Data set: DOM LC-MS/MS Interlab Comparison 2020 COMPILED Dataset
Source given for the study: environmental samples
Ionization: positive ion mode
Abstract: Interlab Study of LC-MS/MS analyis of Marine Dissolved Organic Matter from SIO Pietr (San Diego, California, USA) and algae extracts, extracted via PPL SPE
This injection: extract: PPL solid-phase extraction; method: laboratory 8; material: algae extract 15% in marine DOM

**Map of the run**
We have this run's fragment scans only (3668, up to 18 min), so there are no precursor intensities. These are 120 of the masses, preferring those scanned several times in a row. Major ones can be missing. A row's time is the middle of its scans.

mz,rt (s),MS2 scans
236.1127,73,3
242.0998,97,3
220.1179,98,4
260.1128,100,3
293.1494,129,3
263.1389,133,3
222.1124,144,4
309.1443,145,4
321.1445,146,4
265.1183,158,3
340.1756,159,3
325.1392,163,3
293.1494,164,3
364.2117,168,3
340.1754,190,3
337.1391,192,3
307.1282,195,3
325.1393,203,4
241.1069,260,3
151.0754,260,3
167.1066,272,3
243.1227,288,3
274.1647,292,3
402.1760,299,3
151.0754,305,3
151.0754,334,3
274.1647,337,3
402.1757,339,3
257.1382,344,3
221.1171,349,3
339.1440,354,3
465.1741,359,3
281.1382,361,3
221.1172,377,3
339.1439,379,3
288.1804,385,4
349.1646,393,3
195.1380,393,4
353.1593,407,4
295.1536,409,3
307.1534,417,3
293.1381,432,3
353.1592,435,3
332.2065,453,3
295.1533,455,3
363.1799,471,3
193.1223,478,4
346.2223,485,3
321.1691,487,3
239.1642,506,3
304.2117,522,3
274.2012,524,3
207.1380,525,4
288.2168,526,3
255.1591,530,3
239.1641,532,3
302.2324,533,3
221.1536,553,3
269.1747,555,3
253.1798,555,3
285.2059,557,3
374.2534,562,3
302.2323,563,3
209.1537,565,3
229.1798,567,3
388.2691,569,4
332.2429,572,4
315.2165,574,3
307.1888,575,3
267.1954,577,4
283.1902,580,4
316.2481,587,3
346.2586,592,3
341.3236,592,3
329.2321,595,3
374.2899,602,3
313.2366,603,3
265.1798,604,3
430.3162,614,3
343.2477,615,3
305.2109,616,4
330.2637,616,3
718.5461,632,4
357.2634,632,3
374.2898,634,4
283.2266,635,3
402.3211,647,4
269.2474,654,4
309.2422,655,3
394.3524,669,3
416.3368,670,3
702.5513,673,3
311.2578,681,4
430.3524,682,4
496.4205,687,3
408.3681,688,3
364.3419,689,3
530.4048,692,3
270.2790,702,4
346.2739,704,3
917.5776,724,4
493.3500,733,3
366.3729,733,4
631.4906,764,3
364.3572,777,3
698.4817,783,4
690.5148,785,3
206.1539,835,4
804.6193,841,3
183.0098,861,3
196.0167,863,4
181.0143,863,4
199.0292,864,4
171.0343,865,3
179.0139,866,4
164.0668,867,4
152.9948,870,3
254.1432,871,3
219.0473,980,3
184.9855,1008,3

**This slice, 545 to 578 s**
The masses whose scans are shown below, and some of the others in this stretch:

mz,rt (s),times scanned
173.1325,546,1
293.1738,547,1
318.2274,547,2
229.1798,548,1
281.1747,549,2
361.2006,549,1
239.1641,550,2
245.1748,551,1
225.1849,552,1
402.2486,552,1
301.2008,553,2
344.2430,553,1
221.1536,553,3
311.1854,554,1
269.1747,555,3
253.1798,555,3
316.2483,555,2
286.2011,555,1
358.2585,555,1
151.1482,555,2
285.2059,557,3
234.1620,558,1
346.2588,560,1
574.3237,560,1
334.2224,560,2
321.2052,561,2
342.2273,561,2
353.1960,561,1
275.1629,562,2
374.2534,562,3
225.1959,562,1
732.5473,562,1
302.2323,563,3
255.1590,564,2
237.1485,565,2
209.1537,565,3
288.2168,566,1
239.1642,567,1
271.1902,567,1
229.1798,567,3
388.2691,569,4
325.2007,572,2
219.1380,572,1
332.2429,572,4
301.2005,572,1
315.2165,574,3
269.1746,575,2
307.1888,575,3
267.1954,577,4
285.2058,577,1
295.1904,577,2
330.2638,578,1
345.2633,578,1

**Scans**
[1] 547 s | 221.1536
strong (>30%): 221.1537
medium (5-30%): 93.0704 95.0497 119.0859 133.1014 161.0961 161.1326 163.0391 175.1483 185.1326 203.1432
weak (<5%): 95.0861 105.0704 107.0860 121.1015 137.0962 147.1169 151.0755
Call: Composition C14H21O2+; not identified further. Estimated probability 1.00.
Peak assignments:
93.0704 C7H9+ (C7H12O2 lost)
95.0497 C6H7O+ (C8H14O lost)
95.0861 C7H11+ (C7H10O2 lost)
105.0704 C8H9+ (C6H12O2 lost)
107.0860 C8H11+ (C6H10O2 lost)
119.0859 C9H11+ (C5H10O2 lost)
121.1015 C9H13+ (C5H8O2 lost)
133.1014 C10H13+ (C4H8O2 lost)
137.0962 C9H13O+ (C5H8O lost)
147.1169 C11H15+ (C3H6O2 lost)
151.0755 C9H11O2+ (C5H10 lost)
161.0961 C11H13O+ (C3H8O lost)
161.1326 C12H17+ (C2H4O2 lost)
175.1483 C13H19+ (CH2O2 lost)
185.1326 C14H17+ (2 H2O lost)
203.1432 C14H19O+ (H2O lost)
221.1537 precursor

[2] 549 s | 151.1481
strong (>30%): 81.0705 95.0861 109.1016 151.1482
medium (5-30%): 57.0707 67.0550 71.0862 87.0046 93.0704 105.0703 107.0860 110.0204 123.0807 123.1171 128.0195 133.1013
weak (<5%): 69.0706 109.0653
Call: Composition C11H19+; not identified further. Estimated probability 1.00.
Peak assignments:
57.0707 C4H9+ (C7H10 lost)
67.0550 C5H7+ (C6H12 lost)
69.0706 C5H9+ (C6H10 lost)
71.0862 C5H11+ (C6H8 lost)
81.0705 C6H9+ (C5H10 lost)
93.0704 C7H9+ (C4H10 lost)
95.0861 C7H11+ (C4H8 lost)
107.0860 C8H11+ (C3H8 lost)
109.1016 C8H13+ (C3H6 lost)
123.1171 C9H15+ (C2H4 lost)
151.1482 precursor

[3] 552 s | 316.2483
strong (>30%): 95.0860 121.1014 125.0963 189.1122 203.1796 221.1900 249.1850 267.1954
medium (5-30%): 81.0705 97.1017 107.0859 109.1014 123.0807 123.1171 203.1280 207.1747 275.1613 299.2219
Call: Composition C17H34NO4+; not identified further. Estimated probability 1.00.
Peak assignments:
81.0705 C6H9+
95.0860 C7H11+
97.1017 C7H13+
107.0859 C8H11+
109.1014 C8H13+
121.1014 C9H13+
123.0807 C8H11O+
123.1171 C9H15+ (C8H19NO4 lost)
125.0963 C8H13O+ (C9H21NO3 lost)
189.1122 C9H17O4+ (C8H17N lost)
203.1280 C10H19O4+ (C7H15N lost)
203.1796 C15H23+
207.1747 C14H23O+
221.1900 C15H25O+
249.1850 C16H25O2+
267.1954 C16H27O3+
299.2219 C17H31O4+ (NH3 lost)

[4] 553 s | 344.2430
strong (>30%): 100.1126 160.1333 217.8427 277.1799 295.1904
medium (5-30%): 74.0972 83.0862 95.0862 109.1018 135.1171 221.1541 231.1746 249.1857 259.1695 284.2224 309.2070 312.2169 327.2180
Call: Composition C18H34NO5+; not identified further. Estimated probability 1.00.
Peak assignments:
83.0862 C6H11+
95.0862 C7H11+
109.1018 C8H13+
135.1171 C10H15+
160.1333 C8H18NO2+ (C10H16O3 lost)
231.1746 C16H23O+
249.1857 C16H25O2+
259.1695 C17H23O2+
277.1799 C17H25O3+
284.2224 C16H30NO3+ (C2H4O2 lost)
295.1904 C17H27O4+
309.2070 C18H29O4+ (H2O + NH3 lost)
312.2169 C17H30NO4+ (CH4O lost)
327.2180 C18H31O5+ (NH3 lost)

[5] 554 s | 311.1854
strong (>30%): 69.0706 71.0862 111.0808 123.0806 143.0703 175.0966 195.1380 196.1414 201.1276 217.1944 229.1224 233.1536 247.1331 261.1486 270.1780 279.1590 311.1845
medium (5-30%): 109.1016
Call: Likely formula C17H26O5 ([M+H]+, ion C17H27O5+). Estimated probability 0.81.
Peak assignments:
69.0706 C5H9+
71.0862 C5H11+
109.1016 C8H13+
111.0808 C7H11O+
123.0806 C8H11O+ (C9H16O4 lost)
143.0703 C7H11O3+ (C10H16O2 lost)
175.0966 C8H15O4+ (C9H12O lost)
195.1380 C12H19O2+ (C5H8O3 lost)
201.1276 C14H17O+
229.1224 C15H17O2+
233.1536 C15H21O2+ (C2H6O3 lost)
247.1331 C15H19O3+
261.1486 C16H21O3+
279.1590 C16H23O4+ (CH4O lost)
311.1845 precursor

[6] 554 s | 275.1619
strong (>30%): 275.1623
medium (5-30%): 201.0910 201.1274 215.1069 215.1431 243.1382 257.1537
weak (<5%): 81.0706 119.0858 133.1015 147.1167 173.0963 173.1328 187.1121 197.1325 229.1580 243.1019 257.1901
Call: Composition C15H24NaO3+; not identified further. This ion alone may not settle the call. Estimated probability 0.98.
Peak assignments:
81.0706 C6H9+ (C9H15NaO3 lost)
119.0858 C9H11+ (C6H13NaO3 lost)
133.1015 C10H13+ (C5H11NaO3 lost)
147.1167 C11H15+ (C4H9NaO3 lost)
173.0963 C12H13O+
173.1328 C13H17+
187.1121 C13H15O+
197.1325 C15H17+
201.1274 C14H17O+
215.1431 C15H19O+
275.1623 precursor

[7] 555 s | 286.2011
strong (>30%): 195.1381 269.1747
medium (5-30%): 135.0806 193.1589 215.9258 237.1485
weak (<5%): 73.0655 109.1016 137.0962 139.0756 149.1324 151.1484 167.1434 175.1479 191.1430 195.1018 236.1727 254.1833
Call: Composition C15H28NO4+; not identified further. Estimated probability 1.00.
Peak assignments:
135.0806 C9H11O+
151.1484 C11H19+ (C4H9NO4 lost)
193.1589 C13H21O+ (C2H7NO3 lost)
195.1381 C12H19O2+ (C3H9NO2 lost)
237.1485 C14H21O3+
269.1747 C15H25O4+ (NH3 lost)

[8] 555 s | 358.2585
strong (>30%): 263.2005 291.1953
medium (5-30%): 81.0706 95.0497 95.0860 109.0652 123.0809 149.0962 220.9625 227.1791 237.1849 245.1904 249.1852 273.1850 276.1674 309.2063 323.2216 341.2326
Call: Composition C19H36NO5+; not identified further. Estimated probability 1.00.
Peak assignments:
81.0706 C6H9+
95.0497 C6H7O+
95.0860 C7H11+
109.0652 C7H9O+
123.0809 C8H11O+
149.0962 C10H13O+
227.1791 C17H23+
237.1849 C15H25O2+ (C4H11NO3 lost)
245.1904 C17H25O+
249.1852 C16H25O2+
263.2005 C17H27O2+
273.1850 C18H25O2+
291.1953 C18H27O3+
309.2063 C18H29O4+
323.2216 C19H31O4+ (H2O + NH3 lost)
341.2326 C19H33O5+ (NH3 lost)

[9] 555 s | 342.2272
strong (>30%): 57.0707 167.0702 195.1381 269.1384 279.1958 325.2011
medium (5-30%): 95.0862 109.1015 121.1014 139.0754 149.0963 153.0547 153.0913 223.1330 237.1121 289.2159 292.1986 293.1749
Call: Composition C18H32NO5+; not identified further. Estimated probability 0.97.
Peak assignments:
57.0707 C4H9+
95.0862 C7H11+
109.1015 C8H13+
121.1014 C9H13+
139.0754 C8H11O2+
149.0963 C10H13O+ (C8H19NO4 lost)
153.0547 C8H9O3+ (C10H23NO2 lost)
153.0913 C9H13O2+ (C9H19NO3 lost)
167.0702 C9H11O3+ (C9H21NO2 lost)
195.1381 C12H19O2+ (C6H13NO3 lost)
223.1330 C13H19O3+ (C5H13NO2 lost)
269.1384 C14H21O5+ (C4H11N lost)
279.1958 C17H27O3+ (CH5NO2 lost)
293.1749 C17H25O4+
325.2011 C18H29O5+ (NH3 lost)

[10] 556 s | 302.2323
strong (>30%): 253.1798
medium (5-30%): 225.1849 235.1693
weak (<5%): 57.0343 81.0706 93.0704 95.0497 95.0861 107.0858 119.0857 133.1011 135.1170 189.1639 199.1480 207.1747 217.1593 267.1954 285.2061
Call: Composition C16H32NO4+; not identified further. Estimated probability 1.00.
Peak assignments:
135.1170 C10H15+
189.1639 C14H21+
225.1849 C14H25O2+ (C2H7NO2 lost)
235.1693 C15H23O2+
253.1798 C15H25O3+
267.1954 C16H27O3+ (H2O + NH3 lost)

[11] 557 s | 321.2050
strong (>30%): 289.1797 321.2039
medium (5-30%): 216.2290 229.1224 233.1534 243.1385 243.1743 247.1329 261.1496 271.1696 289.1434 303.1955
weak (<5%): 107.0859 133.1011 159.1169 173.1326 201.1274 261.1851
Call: Precursor loses H2O to 303.1955, CH4O to 289.1797. Small ions: 173.1326 C13H17+, 159.1169 C12H15+, 133.1011 C10H13+, 107.0859 C8H11+. Formula: undetermined. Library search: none.

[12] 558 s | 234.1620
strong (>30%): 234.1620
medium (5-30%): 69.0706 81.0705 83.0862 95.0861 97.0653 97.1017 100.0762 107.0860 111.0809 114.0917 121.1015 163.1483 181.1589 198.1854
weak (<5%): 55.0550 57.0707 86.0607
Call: Tentative composition C12H25ClNO+. Estimated probability 0.79.
Peak assignments:
55.0550 C4H7+ (C8H18ClNO lost)
57.0707 C4H9+ (C8H16ClNO lost)
69.0706 C5H9+ (C7H16ClNO lost)
81.0705 C6H9+
83.0862 C6H11+ (C6H14ClNO lost)
86.0607 C4H8NO+ (C8H17Cl lost)
95.0861 C7H11+
97.0653 C6H9O+
97.1017 C7H13+ (C5H12ClNO lost)
100.0762 C5H10NO+ (C7H15Cl lost)
107.0860 C8H11+
111.0809 C7H11O+
114.0917 C6H12NO+ (C6H13Cl lost)
121.1015 C9H13+
198.1854 C12H24NO+ (HCl lost)
234.1620 precursor

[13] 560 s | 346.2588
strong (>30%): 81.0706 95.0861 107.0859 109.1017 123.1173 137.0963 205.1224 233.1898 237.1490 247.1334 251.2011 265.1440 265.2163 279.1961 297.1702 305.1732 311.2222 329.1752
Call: Likely formula C18H32O5 ([M+NH4]+, ion C18H36NO5+). Estimated probability 0.86.
Peak assignments:
81.0706 C6H9+
95.0861 C7H11+
107.0859 C8H11+
109.1017 C8H13+
123.1173 C9H15+
137.0963 C9H13O+
233.1898 C16H25O+
251.2011 C16H27O2+
265.2163 C17H29O2+
279.1961 C17H27O3+
311.2222 C18H31O4+ (H2O + NH3 lost)

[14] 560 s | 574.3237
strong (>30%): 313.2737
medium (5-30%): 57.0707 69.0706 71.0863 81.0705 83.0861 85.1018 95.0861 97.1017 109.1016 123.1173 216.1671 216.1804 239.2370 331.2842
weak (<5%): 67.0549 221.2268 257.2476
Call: A weak lead: SQMG 16:0, C25H48O11S, [M+NH4]+. Estimated probability 0.57.
Peak assignments:
57.0707 C4H9+
67.0549 C5H7+
69.0706 C5H9+
71.0863 C5H11+
81.0705 C6H9+
83.0861 C6H11+
85.1018 C6H13+
95.0861 C7H11+
97.1017 C7H13+
109.1016 C8H13+
123.1173 C9H15+
239.2370 C16H31O+
257.2476 C16H33O2+
313.2737 C19H37O3+
331.2842 C19H39O4+

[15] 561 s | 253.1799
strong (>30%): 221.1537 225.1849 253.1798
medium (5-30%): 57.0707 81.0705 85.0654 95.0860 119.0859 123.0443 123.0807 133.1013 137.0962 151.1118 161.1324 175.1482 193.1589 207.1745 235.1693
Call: Composition C15H25O3+; not identified further. Estimated probability 1.00.
Peak assignments:
57.0707 C4H9+ (C11H16O3 lost)
81.0705 C6H9+ (C9H16O3 lost)
85.0654 C5H9O+ (C10H16O2 lost)
95.0860 C7H11+ (C8H14O3 lost)
119.0859 C9H11+ (C6H14O3 lost)
123.0443 C7H7O2+ (C8H18O lost)
123.0807 C8H11O+ (C7H14O2 lost)
133.1013 C10H13+ (C5H12O3 lost)
137.0962 C9H13O+ (C6H12O2 lost)
151.1118 C10H15O+ (C5H10O2 lost)
161.1324 C12H17+ (C3H8O3 lost)
175.1482 C13H19+ (C2H6O3 lost)
193.1589 C13H21O+ (C2H4O2 lost)
207.1745 C14H23O+ (CH2O2 lost)
221.1537 C14H21O2+ (CH4O lost)
225.1849 C14H25O2+ (CO lost)
235.1693 C15H23O2+ (H2O lost)
253.1798 precursor

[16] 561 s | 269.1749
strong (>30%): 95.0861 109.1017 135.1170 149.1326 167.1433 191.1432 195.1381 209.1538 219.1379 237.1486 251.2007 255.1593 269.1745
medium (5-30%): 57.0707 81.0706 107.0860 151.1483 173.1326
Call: Composition C15H25O4+; not identified further. Estimated probability 1.00.
Peak assignments:
57.0707 C4H9+
81.0706 C6H9+ (C9H16O4 lost)
95.0861 C7H11+ (C8H14O4 lost)
107.0860 C8H11+ (C7H14O4 lost)
109.1017 C8H13+ (C7H12O4 lost)
135.1170 C10H15+ (C5H10O4 lost)
149.1326 C11H17+ (C4H8O4 lost)
151.1483 C11H19+ (C4H6O4 lost)
167.1433 C11H19O+ (C4H6O3 lost)
173.1326 C13H17+
191.1432 C13H19O+ (C2H6O3 lost)
195.1381 C12H19O2+ (C3H6O2 lost)
209.1538 C13H21O2+ (C2H4O2 lost)
219.1379 C14H19O2+
237.1486 C14H21O3+ (CH4O lost)
255.1593 C14H23O4+ (CH2 lost)
269.1745 precursor

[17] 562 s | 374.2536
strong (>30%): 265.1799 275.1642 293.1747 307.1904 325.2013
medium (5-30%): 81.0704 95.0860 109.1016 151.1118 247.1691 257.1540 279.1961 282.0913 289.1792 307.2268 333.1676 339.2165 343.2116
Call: Composition C19H36NO6+; not identified further. Estimated probability 1.00.
Peak assignments:
81.0704 C6H9+
95.0860 C7H11+
109.1016 C8H13+
151.1118 C10H15O+
247.1691 C16H23O2+
257.1540 C17H21O2+
265.1799 C16H25O3+
275.1642 C17H23O3+
279.1961 C17H27O3+
293.1747 C17H25O4+
307.1904 C18H27O4+
325.2013 C18H29O5+
339.2165 C19H31O5+ (H2O + NH3 lost)
343.2116 C18H31O6+ (CH5N lost)

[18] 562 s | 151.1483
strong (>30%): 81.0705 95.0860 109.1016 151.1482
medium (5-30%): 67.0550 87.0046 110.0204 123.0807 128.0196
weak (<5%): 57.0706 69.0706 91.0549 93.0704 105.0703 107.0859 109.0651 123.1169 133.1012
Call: Composition C11H19+; not identified further. Estimated probability 1.00.
Peak assignments:
67.0550 C5H7+ (C6H12 lost)
69.0706 C5H9+ (C6H10 lost)
81.0705 C6H9+ (C5H10 lost)
95.0860 C7H11+ (C4H8 lost)
107.0859 C8H11+ (C3H8 lost)
109.1016 C8H13+ (C3H6 lost)
123.1169 C9H15+ (C2H4 lost)
151.1482 precursor

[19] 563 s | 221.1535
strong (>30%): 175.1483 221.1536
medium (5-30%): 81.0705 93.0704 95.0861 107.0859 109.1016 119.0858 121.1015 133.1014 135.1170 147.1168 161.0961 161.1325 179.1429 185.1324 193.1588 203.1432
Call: Level 3: related to the [M+H-2H2O]+ ion of 5-hydroxyculmorin, CC1(C)C(O)CCC2(C)C3C(O)CC2(C)C(O)C31, with +O -CH2 (+1.9793 Da). Ion formula C14H21O2+. The formula is firmer than the structure.
Peak assignments:
81.0705 C6H9+ (C8H12O2 lost)
93.0704 C7H9+ (C7H12O2 lost)
95.0861 C7H11+ (C7H10O2 lost)
107.0859 C8H11+ (C6H10O2 lost)
109.1016 C8H13+ (C6H8O2 lost)
119.0858 C9H11+ (C5H10O2 lost)
121.1015 C9H13+ (C5H8O2 lost)
133.1014 C10H13+ (C4H8O2 lost)
135.1170 C10H15+ (C4H6O2 lost)
147.1168 C11H15+ (C3H6O2 lost)
161.0961 C11H13O+ (C3H8O lost)
161.1325 C12H17+ (C2H4O2 lost)
175.1483 C13H19+ (CH2O2 lost)
179.1429 C12H19O+ (C2H2O lost)
193.1588 C13H21O+ (CO lost)
203.1432 C14H19O+ (H2O lost)
221.1536 precursor

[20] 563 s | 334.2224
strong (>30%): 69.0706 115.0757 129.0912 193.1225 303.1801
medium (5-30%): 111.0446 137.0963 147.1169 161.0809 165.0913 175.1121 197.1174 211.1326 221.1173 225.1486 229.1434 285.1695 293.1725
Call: Likely formula C16H28O6 ([M+NH4]+, ion C16H32NO6+). Estimated probability 0.75.
Peak assignments:
69.0706 C5H9+
111.0446 C6H7O2+
115.0757 C6H11O2+
129.0912 C7H13O2+
137.0963 C9H13O+
147.1169 C11H15+
161.0809 C7H13O4+ (C9H19NO2 lost)
165.0913 C10H13O2+
175.1121 C12H15O+
221.1173 C13H17O3+
225.1486 C13H21O3+
229.1434 C12H21O4+ (C4H11NO2 lost)
285.1695 C15H25O5+
303.1801 C15H27O6+ (CH5N lost)

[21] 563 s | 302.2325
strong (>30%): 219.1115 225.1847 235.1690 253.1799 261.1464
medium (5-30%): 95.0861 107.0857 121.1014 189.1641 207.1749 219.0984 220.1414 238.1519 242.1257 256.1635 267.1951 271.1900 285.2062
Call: Likely formula C16H28O4 ([M+NH4]+, ion C16H32NO4+). Estimated probability 0.99.
Peak assignments:
95.0861 C7H11+
107.0857 C8H11+
121.1014 C9H13+
189.1641 C14H21+
207.1749 C14H23O+
225.1847 C14H25O2+ (C2H7NO2 lost)
235.1690 C15H23O2+
253.1799 C15H25O3+
267.1951 C16H27O3+ (H2O + NH3 lost)
285.2062 C16H29O4+ (NH3 lost)

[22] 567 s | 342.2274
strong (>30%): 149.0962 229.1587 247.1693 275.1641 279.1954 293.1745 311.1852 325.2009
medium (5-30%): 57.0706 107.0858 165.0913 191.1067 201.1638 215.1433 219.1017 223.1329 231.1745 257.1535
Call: Likely formula C18H28O5 ([M+NH4]+, ion C18H32NO5+). Estimated probability 0.99.
Peak assignments:
57.0706 C4H9+
107.0858 C8H11+
149.0962 C10H13O+ (C8H19NO4 lost)
165.0913 C10H13O2+ (C8H19NO3 lost)
201.1638 C15H21+
215.1433 C15H19O+
223.1329 C13H19O3+ (C5H13NO2 lost)
229.1587 C16H21O+
231.1745 C16H23O+
247.1693 C16H23O2+
257.1535 C17H21O2+
275.1641 C17H23O3+
279.1954 C17H27O3+ (CH5NO2 lost)
293.1745 C17H25O4+
311.1852 C17H27O5+ (CH5N lost)
325.2009 C18H29O5+ (NH3 lost)

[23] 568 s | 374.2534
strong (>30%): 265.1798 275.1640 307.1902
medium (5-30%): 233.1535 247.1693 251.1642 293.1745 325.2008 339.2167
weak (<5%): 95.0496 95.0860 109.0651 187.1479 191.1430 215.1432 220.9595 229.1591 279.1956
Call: Likely formula C19H32O6 ([M+NH4]+, ion C19H36NO6+). Estimated probability 0.99.
Peak assignments:
95.0496 C6H7O+
247.1693 C16H23O2+
265.1798 C16H25O3+
275.1640 C17H23O3+
293.1745 C17H25O4+
307.1902 C18H27O4+
325.2008 C18H29O5+
339.2167 C19H31O5+ (H2O + NH3 lost)

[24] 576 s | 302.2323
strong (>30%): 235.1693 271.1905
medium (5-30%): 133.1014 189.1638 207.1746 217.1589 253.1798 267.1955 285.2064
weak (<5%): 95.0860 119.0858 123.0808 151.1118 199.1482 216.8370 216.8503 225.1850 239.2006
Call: Composition C16H32NO4+; not identified further. Estimated probability 1.00.
Peak assignments:
133.1014 C10H13+
189.1638 C14H21+
207.1746 C14H23O+
217.1589 C15H21O+
235.1693 C15H23O2+
253.1798 C15H25O3+
267.1955 C16H27O3+ (H2O + NH3 lost)
271.1905 C15H27O4+ (CH5N lost)
285.2064 C16H29O4+ (NH3 lost)

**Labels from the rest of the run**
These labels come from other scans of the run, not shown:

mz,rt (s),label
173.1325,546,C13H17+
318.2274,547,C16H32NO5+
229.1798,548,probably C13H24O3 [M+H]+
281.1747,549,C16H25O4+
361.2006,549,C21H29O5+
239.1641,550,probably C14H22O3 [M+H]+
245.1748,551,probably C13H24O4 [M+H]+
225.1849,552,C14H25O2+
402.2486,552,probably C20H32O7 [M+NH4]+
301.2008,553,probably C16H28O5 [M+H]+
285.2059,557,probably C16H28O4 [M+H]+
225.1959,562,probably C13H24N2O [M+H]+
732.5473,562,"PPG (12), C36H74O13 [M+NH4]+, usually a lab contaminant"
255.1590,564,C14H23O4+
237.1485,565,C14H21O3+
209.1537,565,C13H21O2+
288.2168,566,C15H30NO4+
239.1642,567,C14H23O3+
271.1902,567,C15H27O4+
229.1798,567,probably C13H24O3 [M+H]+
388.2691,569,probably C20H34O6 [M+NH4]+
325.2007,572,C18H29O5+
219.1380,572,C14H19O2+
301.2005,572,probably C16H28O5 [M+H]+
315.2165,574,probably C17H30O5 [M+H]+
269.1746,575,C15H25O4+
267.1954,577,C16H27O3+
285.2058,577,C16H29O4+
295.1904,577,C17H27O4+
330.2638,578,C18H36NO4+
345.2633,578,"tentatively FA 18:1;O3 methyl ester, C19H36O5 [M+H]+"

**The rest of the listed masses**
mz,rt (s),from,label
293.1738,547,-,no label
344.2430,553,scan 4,C18H34NO5+
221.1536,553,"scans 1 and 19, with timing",probably [M+H-H2O]+ of the molecule that gives 239.1641 (C14H22O3)
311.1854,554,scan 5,probably C17H26O5 [M+H]+
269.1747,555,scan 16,C15H25O4+
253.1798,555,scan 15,C15H25O3+
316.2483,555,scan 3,C17H34NO4+
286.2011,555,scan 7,C15H28NO4+
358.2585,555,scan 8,C19H36NO5+
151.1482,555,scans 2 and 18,C11H19+
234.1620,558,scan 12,tentatively C12H25ClNO+
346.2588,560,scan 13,probably C18H32O5 [M+NH4]+
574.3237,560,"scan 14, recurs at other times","tentatively SQMG 16:0, C25H48O11S [M+NH4]+ (perhaps background, or a peak's tail)"
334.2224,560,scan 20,probably C16H28O6 [M+NH4]+
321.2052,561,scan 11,no label
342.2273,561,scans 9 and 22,probably C18H28O5 [M+NH4]+
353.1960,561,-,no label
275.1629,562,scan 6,probably C15H24NaO3+
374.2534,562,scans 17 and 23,probably C19H32O6 [M+NH4]+
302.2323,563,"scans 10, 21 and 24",probably C16H28O4 [M+NH4]+
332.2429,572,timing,probably [M+NH4]+ of the molecule that gives 315.2165 (C17H30O5)
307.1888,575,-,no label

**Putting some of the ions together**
- At 550 s, 2 masses probably come from one molecule, C14H22O3: 239.1641 [M+H]+ and 221.1536 [M+H-H2O]+.
- At 574 s, 2 masses probably come from one molecule, C17H30O5: 315.2165 [M+H]+ and 332.2429 [M+NH4]+.